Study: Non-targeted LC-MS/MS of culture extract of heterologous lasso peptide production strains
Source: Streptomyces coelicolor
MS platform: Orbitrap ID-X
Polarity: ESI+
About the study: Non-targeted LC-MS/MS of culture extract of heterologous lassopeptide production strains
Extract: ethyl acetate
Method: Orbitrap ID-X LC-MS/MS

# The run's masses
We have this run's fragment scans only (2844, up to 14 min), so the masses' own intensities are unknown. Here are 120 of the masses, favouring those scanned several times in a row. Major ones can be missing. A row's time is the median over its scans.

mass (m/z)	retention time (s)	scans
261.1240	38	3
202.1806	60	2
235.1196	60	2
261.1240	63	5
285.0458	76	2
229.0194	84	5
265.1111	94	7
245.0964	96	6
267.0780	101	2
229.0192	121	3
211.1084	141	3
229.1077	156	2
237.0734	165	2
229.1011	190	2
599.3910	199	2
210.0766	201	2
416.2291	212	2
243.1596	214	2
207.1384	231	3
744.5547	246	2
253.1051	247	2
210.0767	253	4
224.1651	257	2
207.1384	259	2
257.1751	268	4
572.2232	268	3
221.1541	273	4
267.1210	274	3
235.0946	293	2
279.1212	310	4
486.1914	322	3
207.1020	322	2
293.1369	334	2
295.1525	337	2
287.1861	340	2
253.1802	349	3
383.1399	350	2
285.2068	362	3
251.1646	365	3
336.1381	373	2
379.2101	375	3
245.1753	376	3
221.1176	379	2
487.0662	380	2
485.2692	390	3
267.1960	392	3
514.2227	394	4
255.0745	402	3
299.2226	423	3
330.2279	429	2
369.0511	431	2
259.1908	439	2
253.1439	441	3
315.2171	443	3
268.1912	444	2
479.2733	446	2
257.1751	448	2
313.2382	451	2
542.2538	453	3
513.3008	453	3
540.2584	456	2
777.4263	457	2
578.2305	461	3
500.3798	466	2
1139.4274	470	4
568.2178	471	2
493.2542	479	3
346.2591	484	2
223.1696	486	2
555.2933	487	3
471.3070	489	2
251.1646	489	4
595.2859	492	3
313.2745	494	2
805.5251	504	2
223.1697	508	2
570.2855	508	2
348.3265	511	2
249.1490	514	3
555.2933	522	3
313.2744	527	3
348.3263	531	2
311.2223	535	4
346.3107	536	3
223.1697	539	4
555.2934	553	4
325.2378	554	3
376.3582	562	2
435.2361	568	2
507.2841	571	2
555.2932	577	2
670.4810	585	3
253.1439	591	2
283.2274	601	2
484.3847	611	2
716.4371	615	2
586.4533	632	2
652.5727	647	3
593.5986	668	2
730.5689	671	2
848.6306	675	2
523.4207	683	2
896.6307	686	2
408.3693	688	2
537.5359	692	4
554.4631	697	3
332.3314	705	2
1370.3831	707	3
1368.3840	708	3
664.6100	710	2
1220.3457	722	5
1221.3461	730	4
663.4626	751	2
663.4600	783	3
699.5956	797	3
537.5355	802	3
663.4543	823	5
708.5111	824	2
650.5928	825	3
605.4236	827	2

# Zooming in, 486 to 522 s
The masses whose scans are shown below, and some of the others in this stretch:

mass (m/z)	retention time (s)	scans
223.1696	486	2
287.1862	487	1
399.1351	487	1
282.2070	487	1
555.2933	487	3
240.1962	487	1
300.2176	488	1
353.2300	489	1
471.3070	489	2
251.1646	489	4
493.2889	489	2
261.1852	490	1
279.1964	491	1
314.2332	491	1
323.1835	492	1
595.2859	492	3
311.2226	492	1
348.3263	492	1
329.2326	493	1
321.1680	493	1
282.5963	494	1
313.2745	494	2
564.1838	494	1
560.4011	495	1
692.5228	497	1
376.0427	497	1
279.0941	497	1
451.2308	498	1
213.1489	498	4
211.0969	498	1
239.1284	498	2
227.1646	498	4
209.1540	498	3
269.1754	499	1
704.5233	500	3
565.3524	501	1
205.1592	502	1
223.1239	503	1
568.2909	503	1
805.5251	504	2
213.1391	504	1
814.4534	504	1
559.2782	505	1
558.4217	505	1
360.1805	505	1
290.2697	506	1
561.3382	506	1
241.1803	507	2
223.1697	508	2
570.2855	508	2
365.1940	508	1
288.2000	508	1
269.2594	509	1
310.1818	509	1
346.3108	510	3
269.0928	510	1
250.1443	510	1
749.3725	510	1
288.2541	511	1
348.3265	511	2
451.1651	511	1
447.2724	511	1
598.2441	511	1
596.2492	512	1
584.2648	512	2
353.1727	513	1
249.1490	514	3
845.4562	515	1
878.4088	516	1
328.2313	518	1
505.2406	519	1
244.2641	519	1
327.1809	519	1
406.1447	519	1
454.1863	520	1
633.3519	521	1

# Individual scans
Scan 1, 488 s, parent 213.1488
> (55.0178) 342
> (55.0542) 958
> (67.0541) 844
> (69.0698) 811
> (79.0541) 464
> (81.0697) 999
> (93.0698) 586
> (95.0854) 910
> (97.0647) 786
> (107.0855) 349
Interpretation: Composition C12H21O3+; not identified further. (p = 1.00).
Annotated peaks:
107.0855 C8H11+
97.0647 C6H9O+
95.0854 C7H11+
93.0698 C7H9+
81.0697 C6H9+
79.0541 C6H7+
69.0698 C5H9+
67.0541 C5H7+
55.0542 C4H7+
55.0178 C3H3O+

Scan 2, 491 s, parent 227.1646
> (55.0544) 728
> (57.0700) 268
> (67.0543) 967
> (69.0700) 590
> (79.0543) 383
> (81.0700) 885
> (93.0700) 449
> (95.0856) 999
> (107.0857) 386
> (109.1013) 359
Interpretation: Level 3: related to FA 18:3;O, with -C5H8 (-68.0626 Da). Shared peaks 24, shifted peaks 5. So [M+H]+ of C13H22O3. Treat the relationship as a lead only.
Annotated peaks:
109.1013 C8H13+
107.0857 C8H11+
95.0856 C7H11+
93.0700 C7H9+
81.0700 C6H9+
79.0543 C6H7+
69.0700 C5H9+
67.0543 C5H7+
57.0700 C4H9+
55.0544 C4H7+

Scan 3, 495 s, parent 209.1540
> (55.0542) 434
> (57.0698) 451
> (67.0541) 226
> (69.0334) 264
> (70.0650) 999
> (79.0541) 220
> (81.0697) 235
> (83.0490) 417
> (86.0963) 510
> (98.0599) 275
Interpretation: By mass alone: 86.0963 C5H12N+, 83.0490 C5H7O+, 81.0697 C6H9+, 79.0541 C6H7+, 69.0334 C4H5O+, 67.0541 C5H7+, 57.0698 C4H9+, 55.0542 C4H7+. Often a marker: 86.0963 (leucine or isoleucine immonium); isomers are possible.

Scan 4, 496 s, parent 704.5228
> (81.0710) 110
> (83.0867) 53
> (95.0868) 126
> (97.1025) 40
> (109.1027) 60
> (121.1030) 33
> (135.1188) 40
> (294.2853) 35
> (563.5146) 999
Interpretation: Composition C38H75NO8P+; not identified further. (p = 0.91).
Annotated peaks:
563.5146 C33H72O4P+

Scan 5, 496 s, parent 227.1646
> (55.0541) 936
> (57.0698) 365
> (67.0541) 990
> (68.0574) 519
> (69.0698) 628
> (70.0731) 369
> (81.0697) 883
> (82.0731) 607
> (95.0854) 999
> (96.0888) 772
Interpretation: Ion C13H23O3+, likely [M+H]+ of C13H22O3; structure open. (p = 0.90).
Annotated peaks:
95.0854 C7H11+
81.0697 C6H9+
69.0698 C5H9+
67.0541 C5H7+
57.0698 C4H9+
55.0541 C4H7+

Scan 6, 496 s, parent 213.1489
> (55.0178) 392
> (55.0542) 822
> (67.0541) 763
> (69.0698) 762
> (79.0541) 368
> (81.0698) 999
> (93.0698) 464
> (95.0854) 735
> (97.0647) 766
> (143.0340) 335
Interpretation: Composition C12H21O3+; not identified further. (p = 1.00).
Annotated peaks:
97.0647 C6H9O+
95.0854 C7H11+
93.0698 C7H9+
81.0698 C6H9+
79.0541 C6H7+
69.0698 C5H9+
67.0541 C5H7+
55.0542 C4H7+
55.0178 C3H3O+

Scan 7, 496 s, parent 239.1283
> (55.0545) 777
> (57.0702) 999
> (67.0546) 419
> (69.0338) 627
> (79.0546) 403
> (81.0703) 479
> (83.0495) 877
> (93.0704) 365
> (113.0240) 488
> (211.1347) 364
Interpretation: Ion C13H19O4+, likely [M+H]+ of C13H18O4; structure open. (p = 0.86).
Annotated peaks:
113.0240 C5H5O3+
93.0704 C7H9+
83.0495 C5H7O+
81.0703 C6H9+
79.0546 C6H7+
69.0338 C4H5O+
67.0546 C5H7+
57.0702 C4H9+
55.0545 C4H7+

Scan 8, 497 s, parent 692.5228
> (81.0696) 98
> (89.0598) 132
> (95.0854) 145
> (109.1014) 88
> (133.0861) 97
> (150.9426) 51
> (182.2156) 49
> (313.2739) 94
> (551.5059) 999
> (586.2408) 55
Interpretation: Level 3: PE 32:0 | C37H74NO8P | [M+H]+. Sum composition; the individual chains are not resolved.
Annotated peaks:
313.2739 C19H37O3+
150.9426 C2O6P+
109.1014 C8H13+
95.0854 C7H11+
81.0696 C6H9+

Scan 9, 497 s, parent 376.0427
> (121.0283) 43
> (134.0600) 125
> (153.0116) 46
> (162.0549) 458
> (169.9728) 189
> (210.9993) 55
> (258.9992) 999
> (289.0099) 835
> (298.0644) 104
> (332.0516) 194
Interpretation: Tentative formulas, best first: C16H14N3O4S2+, score 0.78. The first would be C16H13N3O4S2 as [M+H]+. Under C16H14N3O4S2+: assigned ions: 332.0516 C15H14N3O2S2+, 298.0644 C15H12N3O2S+, 289.0099 C13H9N2O2S2+, 258.9992 C12H7N2OS2+, 210.9993 C8H7N2OS2+, 169.9728 C6H4NOS2+, 162.0549 C9H8NO2+, 153.0116 C6H5N2OS+, 134.0600 C8H8NO+, 121.0283 C7H5O2+. Neutral losses: CO2 to 332.0516.

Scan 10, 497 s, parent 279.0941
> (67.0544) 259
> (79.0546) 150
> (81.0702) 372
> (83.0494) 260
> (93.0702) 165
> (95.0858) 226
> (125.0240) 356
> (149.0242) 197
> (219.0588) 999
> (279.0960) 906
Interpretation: By mass alone: 95.0858 C7H11+, 93.0702 C7H9+, 83.0494 C5H7O+, 81.0702 C6H9+, 79.0546 C6H7+, 67.0544 C5H7+.

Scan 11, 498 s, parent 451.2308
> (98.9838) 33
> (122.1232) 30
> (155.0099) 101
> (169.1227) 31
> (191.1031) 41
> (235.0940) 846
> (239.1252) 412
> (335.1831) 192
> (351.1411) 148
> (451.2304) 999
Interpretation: Ion C22H36NaO8+, likely [M+Na]+ of C22H36O8; structure open. (p = 0.97).
Annotated peaks:
451.2304 precursor
351.1411 C16H24NaO7+
335.1831 C17H28NaO5+
239.1252 C11H20NaO4+
235.0940 C11H16NaO4+
191.1031 C10H16NaO2+

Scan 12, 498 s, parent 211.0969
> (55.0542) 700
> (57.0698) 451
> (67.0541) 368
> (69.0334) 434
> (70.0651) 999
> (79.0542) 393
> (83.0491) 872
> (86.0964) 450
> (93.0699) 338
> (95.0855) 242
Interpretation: Neutral losses: C5H8O4 to 79.0542. By mass alone: 95.0855 C7H11+, 93.0699 C7H9+, 83.0491 C5H7O+, 79.0542 C6H7+, 70.0651 C4H8N+, 69.0334 C4H5O+, 67.0541 C5H7+, 57.0698 C4H9+, 55.0542 C4H7+. Often a marker: 70.0651 (proline immonium); isomers are possible.

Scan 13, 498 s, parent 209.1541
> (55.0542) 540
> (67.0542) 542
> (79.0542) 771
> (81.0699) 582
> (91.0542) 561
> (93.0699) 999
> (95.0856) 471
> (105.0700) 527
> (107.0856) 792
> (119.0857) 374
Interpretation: Composition C13H21O2+; not identified further. (p = 1.00).
Annotated peaks:
119.0857 C9H11+ loss of C4H10O2
107.0856 C8H11+
105.0700 C8H9+
95.0856 C7H11+
93.0699 C7H9+
91.0542 C7H7+
81.0699 C6H9+
79.0542 C6H7+
67.0542 C5H7+
55.0542 C4H7+

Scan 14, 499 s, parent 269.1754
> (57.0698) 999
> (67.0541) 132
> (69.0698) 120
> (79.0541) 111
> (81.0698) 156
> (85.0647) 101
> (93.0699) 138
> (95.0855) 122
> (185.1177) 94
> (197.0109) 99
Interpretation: Composition C15H25O4+; not identified further. (p = 1.00).
Annotated peaks:
185.1177 C10H17O3+ loss of C5H8O
95.0855 C7H11+
93.0699 C7H9+
85.0647 C5H9O+
81.0698 C6H9+
79.0541 C6H7+
69.0698 C5H9+
67.0541 C5H7+
57.0698 C4H9+

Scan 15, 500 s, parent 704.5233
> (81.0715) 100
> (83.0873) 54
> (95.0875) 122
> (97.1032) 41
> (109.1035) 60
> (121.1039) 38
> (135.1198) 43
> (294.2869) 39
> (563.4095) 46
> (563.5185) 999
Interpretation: Ion C38H75NO8P+, likely [M+H]+ of C38H74NO8P; structure open. (p = 0.86).
Chance of each structure for C38H74NO8P [M+H]+:
CCCCCCCCCCCCCCCC(=O)OCC(COP(=O)(O)OCCN)OC(=O)CCCCCCCC1CC1CCCCCC (0.11)
CCCCCCCCCCCCCCCC(=O)OC(COC(=O)CCCCCCCC1CC1CCCCCC)COP(=O)(O)OCCN (0.05)
not listed (0.84)

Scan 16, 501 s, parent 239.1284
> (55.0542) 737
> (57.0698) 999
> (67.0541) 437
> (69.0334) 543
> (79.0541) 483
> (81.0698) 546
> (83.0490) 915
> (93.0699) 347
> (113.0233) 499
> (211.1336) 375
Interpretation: Ion C13H19O4+, likely [M+H]+ of C13H18O4; structure open. (p = 0.86).
Annotated peaks:
211.1336 C12H19O3+ loss of CO
113.0233 C5H5O3+
93.0699 C7H9+
83.0490 C5H7O+
81.0698 C6H9+
79.0541 C6H7+
69.0334 C4H5O+
67.0541 C5H7+
57.0698 C4H9+
55.0542 C4H7+

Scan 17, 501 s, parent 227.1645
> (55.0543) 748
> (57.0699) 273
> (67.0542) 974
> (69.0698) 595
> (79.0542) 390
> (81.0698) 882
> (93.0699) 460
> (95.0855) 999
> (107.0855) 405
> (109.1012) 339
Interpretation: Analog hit: FA 18:3;O | [M+H]+ | delta -68.0626 | -C5H8. 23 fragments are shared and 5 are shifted. So [M+H]+ of C13H22O3. Treat the relationship as a lead only.
Annotated peaks:
109.1012 C8H13+
107.0855 C8H11+
95.0855 C7H11+
93.0699 C7H9+
81.0698 C6H9+
79.0542 C6H7+
69.0698 C5H9+
67.0542 C5H7+
57.0699 C4H9+
55.0543 C4H7+

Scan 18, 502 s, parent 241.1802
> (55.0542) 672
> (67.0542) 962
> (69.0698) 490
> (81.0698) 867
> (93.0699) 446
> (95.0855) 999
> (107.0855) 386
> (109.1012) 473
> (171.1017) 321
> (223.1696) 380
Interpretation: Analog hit: 12-Hydroxy lauric acid | O=C(O)CCCCCCCCCCCO | [M+H-H2O]+ | delta +42.0106 | +C2H2O. (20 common, 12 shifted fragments) Ion formula C14H25O3+. The scaffold is a hypothesis.
Annotated peaks:
223.1696 C14H23O2+ loss of H2O
171.1017 C9H15O3+ loss of C5H10
109.1012 C8H13+
107.0855 C8H11+
95.0855 C7H11+
93.0699 C7H9+
81.0698 C6H9+
69.0698 C5H9+
67.0542 C5H7+
55.0542 C4H7+

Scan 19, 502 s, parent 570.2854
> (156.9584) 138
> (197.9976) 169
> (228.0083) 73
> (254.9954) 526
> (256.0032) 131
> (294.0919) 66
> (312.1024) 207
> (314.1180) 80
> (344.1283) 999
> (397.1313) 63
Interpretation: Tentative formulas, best first: C27H44N3O8S+, score 0.22.

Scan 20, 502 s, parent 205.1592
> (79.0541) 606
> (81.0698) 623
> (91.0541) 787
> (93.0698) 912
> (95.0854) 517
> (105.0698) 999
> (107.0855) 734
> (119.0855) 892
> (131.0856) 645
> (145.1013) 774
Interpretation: Composition C14H21O+; not identified further. (p = 1.00).
Annotated peaks:
145.1013 C11H13+ loss of C3H8O
131.0856 C10H11+ loss of C4H10O
119.0855 C9H11+ loss of C5H10O
107.0855 C8H11+ loss of C6H10O
105.0698 C8H9+
95.0854 C7H11+
93.0698 C7H9+
91.0541 C7H7+
81.0698 C6H9+
79.0541 C6H7+

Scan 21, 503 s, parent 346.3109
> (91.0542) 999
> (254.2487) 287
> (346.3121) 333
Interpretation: Ion C23H40NO+, likely [M]+ of C23H40NO; structure open. (p = 0.89). Class: Benzene and substituted derivatives.
Annotated peaks:
346.3121 precursor
91.0542 C7H7+
Chance of each structure for C23H40NO [M]+:
CC(=O)CCCCCCCCCCCC[N+](C)(C)Cc1ccccc1 (0.06)
CCCCCCCCCCCC(=O)CC[N+](C)(C)Cc1ccccc1 (in silico) (0.04)
CCCCCCCCC(=O)CCCCC[N+](C)(C)Cc1ccccc1 (in silico) (0.03)
not listed (0.87)

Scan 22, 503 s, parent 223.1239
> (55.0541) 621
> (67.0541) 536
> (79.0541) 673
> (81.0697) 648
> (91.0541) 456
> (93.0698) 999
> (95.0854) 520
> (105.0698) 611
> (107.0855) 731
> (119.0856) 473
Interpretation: Tentative formulas, best first: C15H15N2+, score 0.39. By mass alone: 119.0856 C9H11+, 107.0855 C8H11+, 105.0698 C8H9+, 95.0854 C7H11+, 93.0698 C7H9+, 91.0541 C7H7+, 81.0697 C6H9+, 79.0541 C6H7+, 67.0541 C5H7+, 55.0541 C4H7+. Often a marker: 91.0541 (benzyl or tropylium); isomers are possible.

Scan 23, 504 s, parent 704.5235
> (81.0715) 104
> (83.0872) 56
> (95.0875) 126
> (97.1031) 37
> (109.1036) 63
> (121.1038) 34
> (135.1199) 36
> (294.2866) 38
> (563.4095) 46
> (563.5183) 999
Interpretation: Ion C38H75NO8P+, likely [M+H]+ of C38H74NO8P; structure open. (p = 0.86).
Chance of each structure for C38H74NO8P [M+H]+:
CCCCCCCCCCCCCCCC(=O)OCC(COP(=O)(O)OCCN)OC(=O)CCCCCCCC1CC1CCCCCC (0.11)
CCCCCCCCCCCCCCCC(=O)OC(COC(=O)CCCCCCCC1CC1CCCCCC)COP(=O)(O)OCCN (0.05)
not listed (0.84)

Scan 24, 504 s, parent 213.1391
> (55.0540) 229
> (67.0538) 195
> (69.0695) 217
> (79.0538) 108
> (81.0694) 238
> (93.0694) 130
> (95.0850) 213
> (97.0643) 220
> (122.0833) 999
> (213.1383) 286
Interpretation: Ion C14H17N2+, likely [M+H]+ of C14H16N2; structure open. (p = 0.99).
Annotated peaks:
213.1383 precursor
122.0833 C7H10N2+•
95.0850 C7H11+
93.0694 C7H9+
81.0694 C6H9+
79.0538 C6H7+
69.0695 C5H9+
67.0538 C5H7+
55.0540 C4H7+

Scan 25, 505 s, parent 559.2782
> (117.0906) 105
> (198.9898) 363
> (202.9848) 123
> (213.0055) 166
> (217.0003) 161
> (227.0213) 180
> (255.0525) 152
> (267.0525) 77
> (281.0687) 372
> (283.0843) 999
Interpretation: By mass alone: 117.0906 C6H13O2+.

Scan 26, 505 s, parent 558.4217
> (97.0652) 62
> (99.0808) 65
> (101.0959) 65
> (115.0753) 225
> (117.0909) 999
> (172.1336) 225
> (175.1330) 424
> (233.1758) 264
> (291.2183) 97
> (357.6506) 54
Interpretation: Composition C27H60NO10+; not identified further. (p = 1.00).
Annotated peaks:
175.1330 C9H19O3+
172.1336 C9H18NO2+
117.0909 C6H13O2+
115.0753 C6H11O2+
101.0959 C6H13O+
99.0808 C6H11O+
97.0652 C6H9O+

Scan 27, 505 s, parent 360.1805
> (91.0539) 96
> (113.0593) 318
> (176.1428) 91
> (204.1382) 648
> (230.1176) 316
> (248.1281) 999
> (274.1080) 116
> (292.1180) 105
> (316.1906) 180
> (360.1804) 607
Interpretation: Ion C20H26NO5+, likely [M+H]+ of C20H25NO5; structure open. (p = 0.83).
Annotated peaks:
360.1804 precursor
316.1906 C19H26NO3+ loss of CO2
292.1180 C15H18NO5+ loss of C5H8
274.1080 C15H16NO4+ loss of C5H10O
248.1281 C14H18NO3+
230.1176 C14H16NO2+
204.1382 C13H18NO+
176.1428 C12H18N+
113.0593 C6H9O2+
91.0539 C7H7+

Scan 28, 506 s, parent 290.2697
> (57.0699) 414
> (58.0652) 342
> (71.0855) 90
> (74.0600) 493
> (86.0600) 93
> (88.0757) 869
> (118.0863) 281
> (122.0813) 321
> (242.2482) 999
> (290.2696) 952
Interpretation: Composition C16H36NO3+; not identified further. (p = 0.99).
Annotated peaks:
290.2696 precursor
242.2482 C15H32NO+ loss of CH4O2
122.0813 C4H12NO3+
118.0863 C5H12NO2+
88.0757 C4H10NO+
86.0600 C4H8NO+
74.0600 C3H8NO+
71.0855 C5H11+
58.0652 C3H8N+
57.0699 C4H9+

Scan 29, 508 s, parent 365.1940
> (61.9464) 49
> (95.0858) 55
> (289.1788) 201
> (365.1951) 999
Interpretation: Composition C18H30NaO6+; not identified further. (p = 0.93).
Annotated peaks:
365.1951 precursor
289.1788 C18H25O3+
95.0858 C7H11+

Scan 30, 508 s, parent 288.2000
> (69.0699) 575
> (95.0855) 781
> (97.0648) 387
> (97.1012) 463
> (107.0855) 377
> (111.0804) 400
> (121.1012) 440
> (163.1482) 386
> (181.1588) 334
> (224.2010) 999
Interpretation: Ion formula probably C15H30NO2S+. (p = 0.70).
Annotated peaks:
224.2010 C14H26NO+ loss of CH4OS
181.1588 C12H21O+
163.1482 C12H19+
121.1012 C9H13+
111.0804 C7H11O+
107.0855 C8H11+
97.1012 C7H13+
97.0648 C6H9O+
95.0855 C7H11+
69.0699 C5H9+

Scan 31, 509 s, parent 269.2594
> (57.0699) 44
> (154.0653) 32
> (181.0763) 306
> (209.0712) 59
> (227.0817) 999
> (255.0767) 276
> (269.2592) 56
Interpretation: Ion formula probably C16H33N2O+. A better scan would help confirm this. Some main peaks are unassigned, so the spectrum may be mixed.

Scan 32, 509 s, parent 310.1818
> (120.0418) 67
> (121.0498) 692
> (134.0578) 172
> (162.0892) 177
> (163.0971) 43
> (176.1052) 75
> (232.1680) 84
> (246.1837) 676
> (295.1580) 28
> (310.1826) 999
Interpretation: Ion formula probably C15H29NNaO2S+. This ion alone may not settle the call. (p = 0.69).
Annotated peaks:
310.1826 precursor
176.1052 C9H15NNaO+
162.0892 C8H13NNaO+
134.0578 C6H9NNaO+
120.0418 C5H7NNaO+

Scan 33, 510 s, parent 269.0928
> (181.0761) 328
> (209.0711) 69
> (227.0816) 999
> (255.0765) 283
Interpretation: Composition C15H13N2O3+; not identified further. (p = 1.00). Class: Harmala alkaloids.
Annotated peaks:
255.0765 C14H11N2O3+ loss of CH2
227.0816 C13H11N2O2+ loss of C2H2O
209.0711 C13H9N2O+ loss of C2H4O2
181.0761 C12H9N2+ loss of C3H4O3

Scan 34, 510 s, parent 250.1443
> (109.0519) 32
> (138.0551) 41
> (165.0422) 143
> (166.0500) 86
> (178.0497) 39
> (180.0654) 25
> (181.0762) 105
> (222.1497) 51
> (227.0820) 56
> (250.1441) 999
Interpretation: Ion formula probably C14H20NO3+. (p = 0.81).
Annotated peaks:
250.1441 precursor
180.0654 C9H10NO3+ loss of C5H10
178.0497 C9H8NO3+ loss of C5H12
166.0500 C8H8NO3+ loss of C6H12
165.0422 C8H7NO3+•
138.0551 C7H8NO2+
109.0519 C6H7NO+•

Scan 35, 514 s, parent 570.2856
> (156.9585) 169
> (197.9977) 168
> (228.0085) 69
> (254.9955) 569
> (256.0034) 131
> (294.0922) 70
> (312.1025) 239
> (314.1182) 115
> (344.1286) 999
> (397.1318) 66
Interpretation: Tentative formulas, best first: C27H44N3O8S+, score 0.22.

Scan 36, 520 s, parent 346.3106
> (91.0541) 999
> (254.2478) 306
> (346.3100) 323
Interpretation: Ion C23H40NO+, likely [M]+ of C23H40NO; structure open. (p = 0.89). Class: Benzene and substituted derivatives.
Annotated peaks:
346.3100 precursor
254.2478 C16H32NO+ loss of C7H8
91.0541 C7H7+
Chance of each structure for C23H40NO [M]+:
CC(=O)CCCCCCCCCCCC[N+](C)(C)Cc1ccccc1 (0.06)
CCCCCCCCCCCC(=O)CC[N+](C)(C)Cc1ccccc1 (in silico) (0.04)
CCCCCCCCC(=O)CCCCC[N+](C)(C)Cc1ccccc1 (in silico) (0.03)
not listed (0.87)

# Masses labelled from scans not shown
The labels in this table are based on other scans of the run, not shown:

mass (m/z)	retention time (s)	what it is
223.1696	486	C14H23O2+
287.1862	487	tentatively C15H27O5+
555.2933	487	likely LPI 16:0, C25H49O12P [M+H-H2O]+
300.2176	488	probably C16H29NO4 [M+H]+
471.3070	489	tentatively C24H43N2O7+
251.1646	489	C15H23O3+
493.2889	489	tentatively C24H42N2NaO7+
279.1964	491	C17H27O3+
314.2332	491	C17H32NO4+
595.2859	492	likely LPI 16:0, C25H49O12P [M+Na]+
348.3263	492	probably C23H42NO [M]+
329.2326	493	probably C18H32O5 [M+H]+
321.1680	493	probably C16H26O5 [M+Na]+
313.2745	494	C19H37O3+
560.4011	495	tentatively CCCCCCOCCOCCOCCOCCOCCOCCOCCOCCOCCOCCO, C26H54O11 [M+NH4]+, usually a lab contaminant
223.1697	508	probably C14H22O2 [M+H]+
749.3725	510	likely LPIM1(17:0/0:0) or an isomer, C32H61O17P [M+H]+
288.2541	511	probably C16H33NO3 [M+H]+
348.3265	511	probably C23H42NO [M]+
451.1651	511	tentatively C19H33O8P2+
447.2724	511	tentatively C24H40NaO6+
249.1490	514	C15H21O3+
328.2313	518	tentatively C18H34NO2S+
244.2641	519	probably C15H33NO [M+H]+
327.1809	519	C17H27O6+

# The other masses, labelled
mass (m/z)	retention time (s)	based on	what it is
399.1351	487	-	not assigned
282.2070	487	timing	probably [M+H-H2O]+ of the molecule that gives 300.2176 (C16H29NO4)
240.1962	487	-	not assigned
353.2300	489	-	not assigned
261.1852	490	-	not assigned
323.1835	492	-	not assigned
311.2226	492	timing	probably [M+H-H2O]+ of the molecule that gives 329.2326 (C18H32O5)
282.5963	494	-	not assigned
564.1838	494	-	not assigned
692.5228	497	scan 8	PE 32:0, C37H74NO8P [M+H]+
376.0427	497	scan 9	not assigned
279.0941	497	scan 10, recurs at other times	not assigned (perhaps background, or a peak's tail)
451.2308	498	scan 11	probably C22H36O8 [M+Na]+
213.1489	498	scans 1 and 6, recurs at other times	C12H21O3+ (perhaps background, or a peak's tail)
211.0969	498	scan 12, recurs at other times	not assigned (perhaps background, or a peak's tail)
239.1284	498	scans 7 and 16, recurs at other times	probably C13H18O4 [M+H]+ (perhaps background, or a peak's tail)
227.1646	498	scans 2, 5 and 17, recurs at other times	probably C13H22O3 [M+H]+ (perhaps background, or a peak's tail)
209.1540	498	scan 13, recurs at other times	C13H21O2+ (perhaps background, or a peak's tail)
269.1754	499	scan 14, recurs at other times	C15H25O4+ (perhaps background, or a peak's tail)
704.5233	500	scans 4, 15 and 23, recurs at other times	probably C38H74NO8P [M+H]+ (perhaps background, or a peak's tail)
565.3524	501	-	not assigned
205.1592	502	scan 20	C14H21O+
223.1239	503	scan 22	not assigned
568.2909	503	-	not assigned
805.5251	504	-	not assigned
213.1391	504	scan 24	probably C14H16N2 [M+H]+
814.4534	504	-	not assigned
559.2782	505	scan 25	not assigned
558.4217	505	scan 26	C27H60NO10+
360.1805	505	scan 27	probably C20H25NO5 [M+H]+
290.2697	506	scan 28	C16H36NO3+
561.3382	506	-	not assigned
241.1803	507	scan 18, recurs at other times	C14H25O3+ (perhaps background, or a peak's tail)
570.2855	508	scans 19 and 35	not assigned
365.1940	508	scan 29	C18H30NaO6+
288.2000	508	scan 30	tentatively C15H30NO2S+
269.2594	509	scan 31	tentatively C16H33N2O+ (the spectrum may be mixed)
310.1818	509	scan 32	tentatively C15H29NNaO2S+
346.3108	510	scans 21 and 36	probably C23H40NO [M]+
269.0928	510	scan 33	C15H13N2O3+
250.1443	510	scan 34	tentatively C14H20NO3+
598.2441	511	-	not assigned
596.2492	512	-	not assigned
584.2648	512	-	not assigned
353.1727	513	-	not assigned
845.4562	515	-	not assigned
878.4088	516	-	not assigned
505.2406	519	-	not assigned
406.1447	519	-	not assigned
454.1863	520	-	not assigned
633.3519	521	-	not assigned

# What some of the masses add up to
- At 488 s, 2 masses probably come from one molecule, C16H29NO4: 300.2176 [M+H]+ and 282.2070 [M+H-H2O]+.
- At 493 s, 2 masses probably come from one molecule, C18H32O5: 329.2326 [M+H]+ and 311.2226 [M+H-H2O]+.